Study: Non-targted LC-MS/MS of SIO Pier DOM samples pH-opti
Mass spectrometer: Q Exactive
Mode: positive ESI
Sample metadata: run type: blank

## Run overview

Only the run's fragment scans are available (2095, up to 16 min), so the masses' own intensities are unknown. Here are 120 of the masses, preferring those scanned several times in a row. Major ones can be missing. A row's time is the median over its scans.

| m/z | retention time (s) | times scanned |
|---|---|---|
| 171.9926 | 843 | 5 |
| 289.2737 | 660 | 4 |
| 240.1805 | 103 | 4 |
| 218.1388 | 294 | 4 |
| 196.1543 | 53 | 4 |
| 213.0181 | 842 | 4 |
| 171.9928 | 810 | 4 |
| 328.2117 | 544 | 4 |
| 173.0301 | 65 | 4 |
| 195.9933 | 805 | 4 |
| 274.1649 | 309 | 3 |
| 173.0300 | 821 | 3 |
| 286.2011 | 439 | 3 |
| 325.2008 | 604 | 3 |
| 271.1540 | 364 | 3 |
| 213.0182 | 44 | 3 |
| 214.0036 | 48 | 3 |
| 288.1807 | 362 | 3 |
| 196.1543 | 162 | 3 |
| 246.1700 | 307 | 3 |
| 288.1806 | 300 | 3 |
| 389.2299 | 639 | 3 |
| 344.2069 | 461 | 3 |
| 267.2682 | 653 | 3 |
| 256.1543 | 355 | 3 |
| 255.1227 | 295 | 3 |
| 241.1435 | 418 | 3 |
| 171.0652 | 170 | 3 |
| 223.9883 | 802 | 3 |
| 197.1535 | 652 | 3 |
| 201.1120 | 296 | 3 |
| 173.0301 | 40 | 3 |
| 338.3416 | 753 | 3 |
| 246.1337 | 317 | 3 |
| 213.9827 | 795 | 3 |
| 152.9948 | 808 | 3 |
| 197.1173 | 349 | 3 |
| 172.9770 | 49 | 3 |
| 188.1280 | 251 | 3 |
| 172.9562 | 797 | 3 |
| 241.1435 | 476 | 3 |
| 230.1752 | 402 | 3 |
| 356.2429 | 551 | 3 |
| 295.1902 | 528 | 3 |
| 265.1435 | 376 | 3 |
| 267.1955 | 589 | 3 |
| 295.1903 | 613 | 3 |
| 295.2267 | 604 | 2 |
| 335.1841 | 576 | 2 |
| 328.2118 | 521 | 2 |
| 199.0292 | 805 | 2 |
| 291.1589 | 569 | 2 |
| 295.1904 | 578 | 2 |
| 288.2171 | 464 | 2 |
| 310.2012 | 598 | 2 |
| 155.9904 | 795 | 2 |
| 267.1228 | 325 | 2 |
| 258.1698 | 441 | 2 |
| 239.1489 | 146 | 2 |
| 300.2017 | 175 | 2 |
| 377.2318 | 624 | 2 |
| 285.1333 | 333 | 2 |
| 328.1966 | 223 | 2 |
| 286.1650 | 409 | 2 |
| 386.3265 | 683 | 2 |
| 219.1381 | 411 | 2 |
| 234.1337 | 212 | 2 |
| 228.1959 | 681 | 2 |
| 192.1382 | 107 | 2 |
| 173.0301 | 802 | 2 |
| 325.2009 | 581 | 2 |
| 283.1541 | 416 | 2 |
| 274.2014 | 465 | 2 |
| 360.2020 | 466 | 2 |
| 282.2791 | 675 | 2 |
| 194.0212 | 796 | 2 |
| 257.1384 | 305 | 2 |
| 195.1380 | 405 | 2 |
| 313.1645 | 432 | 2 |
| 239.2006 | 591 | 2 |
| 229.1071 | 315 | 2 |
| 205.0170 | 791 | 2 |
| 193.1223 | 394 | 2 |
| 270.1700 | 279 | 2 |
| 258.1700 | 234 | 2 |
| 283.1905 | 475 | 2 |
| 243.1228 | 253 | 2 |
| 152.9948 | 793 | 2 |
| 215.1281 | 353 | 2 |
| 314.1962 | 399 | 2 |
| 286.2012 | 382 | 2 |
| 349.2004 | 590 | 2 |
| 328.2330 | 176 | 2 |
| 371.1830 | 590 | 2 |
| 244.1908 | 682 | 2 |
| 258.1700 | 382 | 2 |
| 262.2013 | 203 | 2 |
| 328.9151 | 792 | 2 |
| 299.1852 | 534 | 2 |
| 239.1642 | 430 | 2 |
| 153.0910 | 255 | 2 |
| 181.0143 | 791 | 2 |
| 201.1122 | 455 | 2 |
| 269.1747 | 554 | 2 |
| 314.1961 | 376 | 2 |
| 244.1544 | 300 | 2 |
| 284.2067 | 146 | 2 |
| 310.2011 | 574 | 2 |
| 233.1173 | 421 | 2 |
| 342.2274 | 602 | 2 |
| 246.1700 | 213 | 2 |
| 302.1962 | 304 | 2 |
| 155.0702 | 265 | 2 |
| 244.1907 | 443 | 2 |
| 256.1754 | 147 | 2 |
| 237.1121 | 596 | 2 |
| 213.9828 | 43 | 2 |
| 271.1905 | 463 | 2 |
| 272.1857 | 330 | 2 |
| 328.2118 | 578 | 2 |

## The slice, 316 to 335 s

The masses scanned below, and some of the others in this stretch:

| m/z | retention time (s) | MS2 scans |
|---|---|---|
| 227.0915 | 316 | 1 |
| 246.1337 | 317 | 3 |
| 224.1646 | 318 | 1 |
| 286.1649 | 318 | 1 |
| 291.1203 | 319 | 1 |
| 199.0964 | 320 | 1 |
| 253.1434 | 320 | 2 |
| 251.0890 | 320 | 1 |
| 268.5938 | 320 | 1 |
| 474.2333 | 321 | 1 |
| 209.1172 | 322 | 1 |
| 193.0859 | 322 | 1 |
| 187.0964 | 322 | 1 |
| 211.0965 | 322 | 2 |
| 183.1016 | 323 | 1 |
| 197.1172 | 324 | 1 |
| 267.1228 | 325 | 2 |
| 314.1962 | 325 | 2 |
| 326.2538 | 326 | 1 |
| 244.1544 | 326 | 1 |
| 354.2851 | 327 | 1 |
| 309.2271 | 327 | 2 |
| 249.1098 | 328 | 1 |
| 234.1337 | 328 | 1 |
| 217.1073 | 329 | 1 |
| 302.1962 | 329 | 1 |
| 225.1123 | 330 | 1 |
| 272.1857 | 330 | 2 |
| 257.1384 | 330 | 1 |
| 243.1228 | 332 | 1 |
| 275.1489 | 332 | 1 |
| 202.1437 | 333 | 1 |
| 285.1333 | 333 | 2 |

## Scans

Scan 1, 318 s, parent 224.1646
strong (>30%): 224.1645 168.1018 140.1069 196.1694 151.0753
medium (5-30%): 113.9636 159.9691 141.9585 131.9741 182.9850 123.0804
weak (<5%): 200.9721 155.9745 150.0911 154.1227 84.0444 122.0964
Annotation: Ion C13H22NO2+, likely [M+H]+ of C13H21NO2; structure open.
Fragment ions:
  84.0444 C4H6NO+
  140.1069 C8H14NO+ loss of C5H8O
  150.0911 C9H12NO+ loss of C4H10O
  151.0753 C9H11O2+ loss of C4H11N
  154.1227 C9H16NO+ loss of C4H6O
  168.1018 C9H14NO2+ loss of C4H8
  196.1694 C12H22NO+ loss of CO
  224.1645 C13H22NO2+ (precursor)

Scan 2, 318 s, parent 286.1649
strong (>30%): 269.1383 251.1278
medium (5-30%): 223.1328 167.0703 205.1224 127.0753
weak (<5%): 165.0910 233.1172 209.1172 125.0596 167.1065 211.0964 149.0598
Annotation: Composition C14H24NO5+; not identified further.
Fragment ions:
  125.0596 C7H9O2+
  127.0753 C7H11O2+
  165.0910 C10H13O2+
  167.0703 C9H11O3+
  205.1224 C13H17O2+
  209.1172 C12H17O3+ loss of C2H7NO2
  223.1328 C13H19O3+ loss of CH5NO2
  233.1172 C14H17O3+ loss of 2 H2O + NH3
  251.1278 C14H19O4+ loss of H2O + NH3
  269.1383 C14H21O5+ loss of NH3

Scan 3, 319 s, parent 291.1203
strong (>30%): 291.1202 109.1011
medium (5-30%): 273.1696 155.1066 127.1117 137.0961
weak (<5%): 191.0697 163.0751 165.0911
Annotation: Ion C14H20NaO5+, likely [M+Na]+ of C14H20O5; structure open. Another ion of the same compound would help confirm this.
Fragment ions:
  109.1011 C8H13+
  127.1117 C8H15O+
  137.0961 C9H13O+
  155.1066 C9H15O2+
  163.0751 C10H11O2+
  191.0697 C11H11O3+
  291.1202 C14H20NaO5+ (precursor)

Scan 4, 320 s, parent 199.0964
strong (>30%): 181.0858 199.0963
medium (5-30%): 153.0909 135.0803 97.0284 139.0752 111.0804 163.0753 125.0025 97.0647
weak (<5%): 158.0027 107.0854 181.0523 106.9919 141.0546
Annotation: Ion C10H15O4+, likely [M+H]+ of C10H14O4; structure open.
Fragment ions:
  97.0284 C5H5O2+
  97.0647 C6H9O+
  107.0854 C8H11+ loss of C2H4O4
  111.0804 C7H11O+ loss of C3H4O3
  135.0803 C9H11O+ loss of CH2O2 + H2O
  139.0752 C8H11O2+ loss of C2H4O2
  153.0909 C9H13O2+ loss of CH2O2
  163.0753 C10H11O2+ loss of 2 H2O
  181.0858 C10H13O3+ loss of H2O
  199.0963 C10H15O4+ (precursor)

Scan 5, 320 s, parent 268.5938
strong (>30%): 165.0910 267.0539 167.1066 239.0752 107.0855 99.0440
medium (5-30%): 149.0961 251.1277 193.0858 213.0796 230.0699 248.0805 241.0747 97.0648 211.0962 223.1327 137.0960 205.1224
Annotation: No confident match or formula.

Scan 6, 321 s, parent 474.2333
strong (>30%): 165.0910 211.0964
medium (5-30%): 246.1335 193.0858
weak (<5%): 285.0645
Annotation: Level 4: C22H36NO10+.
Fragment ions:
  165.0910 C10H13O2+
  193.0858 C11H13O3+
  211.0964 C11H15O4+
  246.1335 C11H20NO5+

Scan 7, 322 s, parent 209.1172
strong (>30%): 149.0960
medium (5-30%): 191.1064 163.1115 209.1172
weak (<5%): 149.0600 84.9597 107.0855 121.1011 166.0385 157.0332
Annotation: Composition C12H17O3+; not identified further.
Fragment ions:
  149.0600 C9H9O2+ loss of C3H8O
  149.0960 C10H13O+ loss of C2H4O2
  163.1115 C11H15O+ loss of CH2O2
  191.1064 C12H15O2+ loss of H2O
  209.1172 C12H17O3+ (precursor)

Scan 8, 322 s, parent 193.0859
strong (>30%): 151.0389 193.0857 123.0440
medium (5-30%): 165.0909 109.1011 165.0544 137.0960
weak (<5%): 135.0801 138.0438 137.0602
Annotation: Composition C11H13O3+; not identified further.
Fragment ions:
  109.1011 C8H13+ loss of C3O3
  123.0440 C7H7O2+ loss of C4H6O
  137.0960 C9H13O+ loss of C2O2
  151.0389 C8H7O3+ loss of C3H6
  165.0544 C9H9O3+ loss of C2H4
  165.0909 C10H13O2+ loss of CO
  193.0857 C11H13O3+ (precursor)

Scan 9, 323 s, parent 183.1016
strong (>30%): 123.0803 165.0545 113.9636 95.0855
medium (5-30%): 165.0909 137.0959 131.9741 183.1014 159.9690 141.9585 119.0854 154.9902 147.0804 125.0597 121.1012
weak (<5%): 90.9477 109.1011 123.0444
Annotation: Ion C10H15O3+, likely [M+H]+ of C10H14O3; structure open.
Fragment ions:
  95.0855 C7H11+ loss of C3H4O3
  109.1011 C8H13+ loss of C2H2O3
  119.0854 C9H11+ loss of CH2O2 + H2O
  121.1012 C9H13+ loss of CH2O3
  123.0444 C7H7O2+ loss of C3H8O
  125.0597 C7H9O2+ loss of C3H6O
  137.0959 C9H13O+ loss of CH2O2
  147.0804 C10H11O+ loss of 2 H2O
  165.0909 C10H13O2+ loss of H2O
  183.1014 C10H15O3+ (precursor)

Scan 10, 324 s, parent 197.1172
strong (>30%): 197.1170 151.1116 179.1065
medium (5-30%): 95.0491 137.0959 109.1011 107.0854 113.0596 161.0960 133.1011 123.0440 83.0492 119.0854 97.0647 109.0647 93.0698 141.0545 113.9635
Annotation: Composition C11H17O3+; not identified further.
Fragment ions:
  83.0492 C5H7O+
  93.0698 C7H9+
  95.0491 C6H7O+
  97.0647 C6H9O+
  107.0854 C8H11+ loss of C3H6O3
  109.0647 C7H9O+ loss of C4H8O2
  109.1011 C8H13+ loss of C3H4O3
  113.0596 C6H9O2+ loss of C5H8O
  119.0854 C9H11+ loss of C2H6O3
  123.0440 C7H7O2+ loss of C4H10O
  133.1011 C10H13+ loss of CH2O2 + H2O
  137.0959 C9H13O+ loss of C2H4O2
  141.0545 C7H9O3+ loss of C4H8
  151.1116 C10H15O+ loss of CH2O2
  161.0960 C11H13O+ loss of 2 H2O
  179.1065 C11H15O2+ loss of H2O
  197.1170 C11H17O3+ (precursor)

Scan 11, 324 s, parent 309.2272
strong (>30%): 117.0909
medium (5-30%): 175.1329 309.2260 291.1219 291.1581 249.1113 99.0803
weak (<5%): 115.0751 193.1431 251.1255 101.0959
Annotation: Ion C15H33O6+, likely [M+H]+ of C15H32O6; structure open. Class: Organooxygen compounds.
Chance of each structure for C15H32O6 [M+H]+:
  PPG (5), CC(O)COC(C)COC(C)COC(C)COC(C)CO: 0.19
  OCCCOCCCOCCCOCCCOCCCO: 0.10
  CC(O)COCC(C)OC(C)COCC(C)OC(C)CO: 0.08
  CC(O)COC(C)COCC(C)OCC(C)OCC(C)O: 0.05
  CC(O)COCC(C)OCC(C)OCC(C)OCC(C)O (in silico): 0.03
  none of these: 0.55
Fragment ions:
  99.0803 C6H11O+
  115.0751 C6H11O2+
  117.0909 C6H13O2+
  175.1329 C9H19O3+
  309.2260 C15H33O6+ (precursor)

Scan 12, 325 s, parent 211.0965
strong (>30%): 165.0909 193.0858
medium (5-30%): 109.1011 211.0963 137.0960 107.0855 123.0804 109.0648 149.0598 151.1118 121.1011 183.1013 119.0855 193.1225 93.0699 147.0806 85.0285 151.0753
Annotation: Composition C11H15O4+; not identified further.
Fragment ions:
  85.0285 C4H5O2+
  93.0699 C7H9+
  107.0855 C8H11+
  109.0648 C7H9O+
  109.1011 C8H13+
  119.0855 C9H11+ loss of C2H4O4
  121.1011 C9H13+ loss of C2H2O4
  137.0960 C9H13O+ loss of C2H2O3
  147.0806 C10H11O+ loss of CH2O2 + H2O
  149.0598 C9H9O2+ loss of C2H6O2
  151.0753 C9H11O2+ loss of C2H4O2
  165.0909 C10H13O2+ loss of CH2O2
  183.1013 C10H15O3+ loss of CO
  193.0858 C11H13O3+ loss of H2O
  211.0963 C11H15O4+ (precursor)

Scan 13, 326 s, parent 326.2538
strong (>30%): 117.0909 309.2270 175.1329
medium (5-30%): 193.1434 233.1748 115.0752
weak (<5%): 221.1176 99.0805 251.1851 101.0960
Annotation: Appears at about the same time as scan 11, and the two masses fit one molecule, C15H32O6, as [M+H]+ there and [M+NH4]+ here. [M+NH4]+ of C15H32O6; a weak lead is PPG (5), CC(O)COC(C)COC(C)COC(C)COC(C)CO or something close to it. Class: Organooxygen compounds.
Chance of each structure for C15H32O6 [M+NH4]+:
  PPG (5), CC(O)COC(C)COC(C)COC(C)COC(C)CO: 0.33
  OCCCOCCCOCCCOCCCOCCCO: 0.22
  CC(O)COCC(C)OCC(C)OCC(C)OCC(C)O (in silico): 0.06
  CC(O)COC(C)COCC(C)OCC(C)OCC(C)O: 0.04
  CC(O)COCC(C)OC(C)COCC(C)OC(C)CO: 0.03
  none of these: 0.32
Fragment ions:
  99.0805 C6H11O+
  115.0752 C6H11O2+
  117.0909 C6H13O2+
  175.1329 C9H19O3+
  193.1434 C9H21O4+
  233.1748 C12H25O4+
  309.2270 C15H33O6+ loss of NH3

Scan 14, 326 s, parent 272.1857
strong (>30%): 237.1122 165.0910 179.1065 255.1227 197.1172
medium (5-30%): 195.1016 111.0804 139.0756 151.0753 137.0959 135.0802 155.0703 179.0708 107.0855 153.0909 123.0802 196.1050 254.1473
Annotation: Ion C14H26NO4+, likely [M+NH4]+ of C14H22O4; structure open. A better scan would help confirm this.
Fragment ions:
  107.0855 C8H11+
  111.0804 C7H11O+
  135.0802 C9H11O+
  137.0959 C9H13O+
  139.0756 C8H11O2+
  153.0909 C9H13O2+
  155.0703 C8H11O3+
  179.1065 C11H15O2+
  195.1016 C11H15O3+
  197.1172 C11H17O3+ loss of C3H9NO

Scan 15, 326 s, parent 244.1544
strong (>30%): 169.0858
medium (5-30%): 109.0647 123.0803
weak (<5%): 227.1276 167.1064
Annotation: Composition C12H22NO4+; not identified further.
Fragment ions:
  109.0647 C7H9O+
  169.0858 C9H13O3+ loss of C3H9NO
  227.1276 C12H19O4+ loss of NH3

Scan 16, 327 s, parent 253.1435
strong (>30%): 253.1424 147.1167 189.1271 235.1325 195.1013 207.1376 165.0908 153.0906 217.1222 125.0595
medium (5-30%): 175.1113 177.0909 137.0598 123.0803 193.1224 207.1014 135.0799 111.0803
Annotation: Composition C14H21O4+; not identified further.
Fragment ions:
  111.0803 C7H11O+
  125.0595 C7H9O2+
  135.0799 C9H11O+
  137.0598 C8H9O2+
  147.1167 C11H15+
  153.0906 C9H13O2+
  165.0908 C10H13O2+ loss of C4H8O2
  175.1113 C12H15O+ loss of C2H6O3
  177.0909 C11H13O2+ loss of C3H8O2
  189.1271 C13H17O+ loss of CH2O2 + H2O
  193.1224 C12H17O2+ loss of C2H4O2
  195.1013 C11H15O3+ loss of C3H6O
  207.1014 C12H15O3+ loss of C2H6O
  207.1376 C13H19O2+ loss of CH2O2
  217.1222 C14H17O2+ loss of 2 H2O
  235.1325 C14H19O3+ loss of H2O
  253.1424 C14H21O4+ (precursor)

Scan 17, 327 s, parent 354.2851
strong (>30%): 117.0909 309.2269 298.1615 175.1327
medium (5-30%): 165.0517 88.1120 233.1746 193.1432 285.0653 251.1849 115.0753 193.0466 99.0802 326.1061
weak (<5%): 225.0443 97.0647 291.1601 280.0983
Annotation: Ion C17H40NO6+, likely [M+NH4]+ of C17H36O6; structure open. Class: Organooxygen compounds.
Chance of each structure for C17H36O6 [M+NH4]+:
  CCOCC(C)OCC(C)OCC(C)OCC(C)OCC(C)O: 0.43
  CCOC(C)COC(C)COC(C)COC(C)COC(C)CO: 0.11
  CCOCCCOCCCOCCCOCCCOCCCO (in silico): 0.03
  none of these: 0.43
Fragment ions:
  97.0647 C6H9O+
  99.0802 C6H11O+
  115.0753 C6H11O2+
  117.0909 C6H13O2+
  175.1327 C9H19O3+
  193.1432 C9H21O4+
  251.1849 C12H27O5+
  309.2269 C15H33O6+ loss of C2H7N

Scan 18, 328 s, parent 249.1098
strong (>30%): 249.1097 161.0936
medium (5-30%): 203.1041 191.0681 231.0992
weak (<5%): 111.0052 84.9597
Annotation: Ion C12H18NaO4+, likely [M+Na]+ of C12H18O4; structure open.
Fragment ions:
  111.0052 C3H4NaO3+
  161.0936 C9H14NaO+ loss of C3H4O3
  191.0681 C9H12NaO3+ loss of C3H6O
  203.1041 C11H16NaO2+ loss of CH2O2
  231.0992 C12H16NaO3+ loss of H2O
  249.1097 C12H18NaO4+ (precursor)

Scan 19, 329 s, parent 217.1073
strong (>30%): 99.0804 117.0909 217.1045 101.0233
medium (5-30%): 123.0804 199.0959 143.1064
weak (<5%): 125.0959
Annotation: Ion formula probably C10H17O5+.
Fragment ions:
  99.0804 C6H11O+
  101.0233 C4H5O3+
  117.0909 C6H13O2+
  143.1064 C8H15O2+ loss of C2H2O3
  199.0959 C10H15O4+ loss of H2O
  217.1045 C10H17O5+ (precursor)

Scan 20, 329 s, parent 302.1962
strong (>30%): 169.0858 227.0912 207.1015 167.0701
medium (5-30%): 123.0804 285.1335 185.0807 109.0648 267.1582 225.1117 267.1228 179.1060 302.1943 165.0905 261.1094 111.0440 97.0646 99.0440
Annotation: Ion formula probably C15H28NO5+.
Fragment ions:
  97.0646 C6H9O+
  99.0440 C5H7O2+
  109.0648 C7H9O+
  111.0440 C6H7O2+
  165.0905 C10H13O2+
  169.0858 C9H13O3+
  185.0807 C9H13O4+
  207.1015 C12H15O3+
  225.1117 C12H17O4+
  267.1582 C15H23O4+ loss of H2O + NH3
  302.1943 C15H28NO5+ (precursor)

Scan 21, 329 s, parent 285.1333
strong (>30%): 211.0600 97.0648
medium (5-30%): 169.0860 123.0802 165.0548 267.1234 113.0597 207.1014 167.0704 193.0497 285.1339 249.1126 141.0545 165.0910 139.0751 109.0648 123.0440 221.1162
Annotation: Composition C14H21O6+; not identified further.
Fragment ions:
  97.0648 C6H9O+
  109.0648 C7H9O+
  113.0597 C6H9O2+
  123.0440 C7H7O2+
  139.0751 C8H11O2+
  141.0545 C7H9O3+
  165.0548 C9H9O3+
  165.0910 C10H13O2+
  167.0704 C9H11O3+
  169.0860 C9H13O3+
  207.1014 C12H15O3+ loss of C2H6O3
  211.0600 C10H11O5+ loss of C4H10O
  221.1162 C13H17O3+ loss of CH2O2 + H2O
  249.1126 C14H17O4+ loss of 2 H2O
  267.1234 C14H19O5+ loss of H2O
  285.1339 C14H21O6+ (precursor)

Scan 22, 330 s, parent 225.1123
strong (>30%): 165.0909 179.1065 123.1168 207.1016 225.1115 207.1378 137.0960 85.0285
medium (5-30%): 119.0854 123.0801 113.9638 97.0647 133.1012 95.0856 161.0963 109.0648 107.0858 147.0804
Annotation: Composition C12H17O4+; not identified further.
Fragment ions:
  85.0285 C4H5O2+
  95.0856 C7H11+
  97.0647 C6H9O+
  107.0858 C8H11+
  109.0648 C7H9O+
  119.0854 C9H11+
  123.1168 C9H15+
  133.1012 C10H13+ loss of C2H4O4
  137.0960 C9H13O+ loss of C3H4O3
  147.0804 C10H11O+ loss of C2H6O3
  161.0963 C11H13O+ loss of CH2O2 + H2O
  165.0909 C10H13O2+ loss of C2H4O2
  179.1065 C11H15O2+ loss of CH2O2
  207.1016 C12H15O3+ loss of H2O
  225.1115 C12H17O4+ (precursor)

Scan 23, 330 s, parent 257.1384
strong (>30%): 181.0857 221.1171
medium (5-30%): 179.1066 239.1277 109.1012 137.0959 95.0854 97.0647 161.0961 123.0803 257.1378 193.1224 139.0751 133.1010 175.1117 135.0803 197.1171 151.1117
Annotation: Composition C13H21O5+; not identified further.
Fragment ions:
  95.0854 C7H11+
  97.0647 C6H9O+
  109.1012 C8H13+
  133.1010 C10H13+
  135.0803 C9H11O+
  137.0959 C9H13O+
  139.0751 C8H11O2+
  151.1117 C10H15O+
  161.0961 C11H13O+
  175.1117 C12H15O+
  179.1066 C11H15O2+ loss of C2H6O3
  181.0857 C10H13O3+ loss of C3H8O2
  193.1224 C12H17O2+ loss of CH2O2 + H2O
  197.1171 C11H17O3+ loss of C2H4O2
  221.1171 C13H17O3+ loss of 2 H2O
  239.1277 C13H19O4+ loss of H2O
  257.1378 C13H21O5+ (precursor)

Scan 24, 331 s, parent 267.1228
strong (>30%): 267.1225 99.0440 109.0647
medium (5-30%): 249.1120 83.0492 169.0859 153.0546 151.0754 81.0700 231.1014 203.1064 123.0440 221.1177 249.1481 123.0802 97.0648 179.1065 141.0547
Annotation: Composition C14H19O5+; not identified further.
Fragment ions:
  81.0700 C6H9+
  83.0492 C5H7O+
  97.0648 C6H9O+
  99.0440 C5H7O2+
  109.0647 C7H9O+
  123.0440 C7H7O2+
  141.0547 C7H9O3+
  151.0754 C9H11O2+
  153.0546 C8H9O3+
  169.0859 C9H13O3+ loss of C5H6O2
  179.1065 C11H15O2+ loss of C3H4O3
  203.1064 C13H15O2+ loss of CH2O2 + H2O
  221.1177 C13H17O3+ loss of CH2O2
  231.1014 C14H15O3+ loss of 2 H2O
  249.1120 C14H17O4+ loss of H2O
  267.1225 C14H19O5+ (precursor)

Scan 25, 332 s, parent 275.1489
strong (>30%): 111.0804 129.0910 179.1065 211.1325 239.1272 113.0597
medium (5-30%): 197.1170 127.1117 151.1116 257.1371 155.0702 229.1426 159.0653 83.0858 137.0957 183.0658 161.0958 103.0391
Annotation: Ion C13H23O6+, likely [M+H]+ of C13H22O6; structure open.
Fragment ions:
  83.0858 C6H11+
  103.0391 C4H7O3+
  111.0804 C7H11O+
  113.0597 C6H9O2+
  127.1117 C8H15O+
  129.0910 C7H13O2+
  137.0957 C9H13O+
  151.1116 C10H15O+
  155.0702 C8H11O3+
  159.0653 C7H11O4+
  161.0958 C11H13O+
  179.1065 C11H15O2+
  197.1170 C11H17O3+ loss of C2H6O3
  211.1325 C12H19O3+ loss of CH2O2 + H2O
  229.1426 C12H21O4+ loss of CH2O2
  239.1272 C13H19O4+ loss of 2 H2O

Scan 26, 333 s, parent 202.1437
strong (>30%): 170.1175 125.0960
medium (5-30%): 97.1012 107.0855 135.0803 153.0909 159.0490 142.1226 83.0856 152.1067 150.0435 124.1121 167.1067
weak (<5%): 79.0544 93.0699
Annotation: Ion C10H20NO3+, likely [M+H]+ of C10H19NO3; structure open. Class: Fatty Acyls.
Chance of each structure for C10H19NO3 [M+H]+:
  methyl 9-amino-9-oxononanoate, COC(=O)CCCCCCCC(N)=O: 0.42
  10-amino-10-oxodecanoic acid, NC(=O)CCCCCCCCC(=O)O: 0.03
  8-amino-3,6-dimethyl-8-oxooctanoic acid, CC(CCC(C)CC(=O)O)CC(N)=O: 0.03
  none of these: 0.52
Fragment ions:
  79.0544 C6H7+
  83.0856 C6H11+
  97.1012 C7H13+
  107.0855 C8H11+
  124.1121 C8H14N+ loss of C2H6O3
  125.0960 C8H13O+ loss of C2H7NO2
  135.0803 C9H11O+
  142.1226 C8H16NO+ loss of C2H4O2
  152.1067 C9H14NO+
  153.0909 C9H13O2+
  167.1067 C10H15O2+ loss of H2O + NH3
  170.1175 C9H16NO2+ loss of CH4O

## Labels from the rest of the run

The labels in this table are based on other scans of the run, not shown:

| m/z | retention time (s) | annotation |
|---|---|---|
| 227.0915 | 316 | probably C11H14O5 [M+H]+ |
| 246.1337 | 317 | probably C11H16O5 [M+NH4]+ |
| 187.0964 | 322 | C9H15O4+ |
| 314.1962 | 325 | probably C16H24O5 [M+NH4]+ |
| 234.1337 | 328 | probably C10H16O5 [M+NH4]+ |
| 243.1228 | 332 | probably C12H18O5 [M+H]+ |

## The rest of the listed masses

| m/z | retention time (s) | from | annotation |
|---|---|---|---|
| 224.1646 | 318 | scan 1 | probably C13H21NO2 [M+H]+ |
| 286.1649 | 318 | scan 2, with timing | probably [M+NH4]+ of the molecule that gives 291.1203 (C14H20O5) |
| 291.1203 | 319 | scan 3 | probably C14H20O5 [M+Na]+ |
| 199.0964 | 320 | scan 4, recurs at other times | probably C10H14O4 [M+H]+ (perhaps background, or a peak's tail) |
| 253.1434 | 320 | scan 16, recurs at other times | C14H21O4+ (perhaps background, or a peak's tail) |
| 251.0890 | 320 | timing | probably [M+Na]+ of the molecule that gives 246.1337 (C11H16O5) |
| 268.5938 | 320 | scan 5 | unlabelled |
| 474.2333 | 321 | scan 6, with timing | probably [2M+NH4]+ of the molecule that gives 246.1337 (C11H16O5) |
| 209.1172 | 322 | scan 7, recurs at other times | C12H17O3+ (perhaps background, or a peak's tail) |
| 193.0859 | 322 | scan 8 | C11H13O3+ |
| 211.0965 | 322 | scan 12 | C11H15O4+ |
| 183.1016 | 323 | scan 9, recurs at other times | probably C10H14O3 [M+H]+ (perhaps background, or a peak's tail) |
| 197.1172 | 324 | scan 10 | C11H17O3+ |
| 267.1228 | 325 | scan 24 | C14H19O5+ |
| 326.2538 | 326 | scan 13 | tentatively PPG (5) or an isomer, C15H32O6 [M+NH4]+, usually a lab contaminant |
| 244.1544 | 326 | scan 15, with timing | probably [M+NH4]+ of the molecule that gives 249.1098 (C12H18O4) |
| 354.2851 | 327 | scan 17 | probably C17H36O6 [M+NH4]+ |
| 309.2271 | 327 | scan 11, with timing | probably [M+H]+ of the molecule that gives 326.2538 (tentatively PPG (5) or an isomer), usually a lab contaminant |
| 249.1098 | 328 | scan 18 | probably C12H18O4 [M+Na]+ |
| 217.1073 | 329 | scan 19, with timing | probably [M+H]+ of the molecule that gives 234.1337 (C10H16O5) |
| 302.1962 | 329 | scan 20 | tentatively C15H28NO5+ |
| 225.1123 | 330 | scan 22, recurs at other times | C12H17O4+ (perhaps background, or a peak's tail) |
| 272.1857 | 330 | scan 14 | probably C14H22O4 [M+NH4]+ |
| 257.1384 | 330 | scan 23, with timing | probably [M+H-H2O]+ of the molecule that gives 275.1489 (C13H22O6) |
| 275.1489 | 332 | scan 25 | probably C13H22O6 [M+H]+ |
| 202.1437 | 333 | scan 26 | probably C10H19NO3 [M+H]+ |
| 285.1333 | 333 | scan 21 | C14H21O6+ |

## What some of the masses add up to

- At 317 s, 3 masses probably come from one molecule, C11H16O5: 246.1337 [M+NH4]+, 251.0890 [M+Na]+ and 474.2333 [2M+NH4]+.
- At 319 s, 2 masses probably come from one molecule, C14H20O5: 291.1203 [M+Na]+ and 286.1649 [M+NH4]+.
- At 326 s, 2 masses probably come from one molecule, tentatively PPG (5) or an isomer (C15H32O6), usually a lab contaminant: 326.2538 [M+NH4]+ and 309.2271 [M+H]+.
- At 328 s, 2 masses probably come from one molecule, C12H18O4: 249.1098 [M+Na]+ and 244.1544 [M+NH4]+.
- At 328 s, 2 masses probably come from one molecule, C10H16O5: 234.1337 [M+NH4]+ and 217.1073 [M+H]+.
- At 332 s, 2 masses probably come from one molecule, C13H22O6: 275.1489 [M+H]+ and 257.1384 [M+H-H2O]+.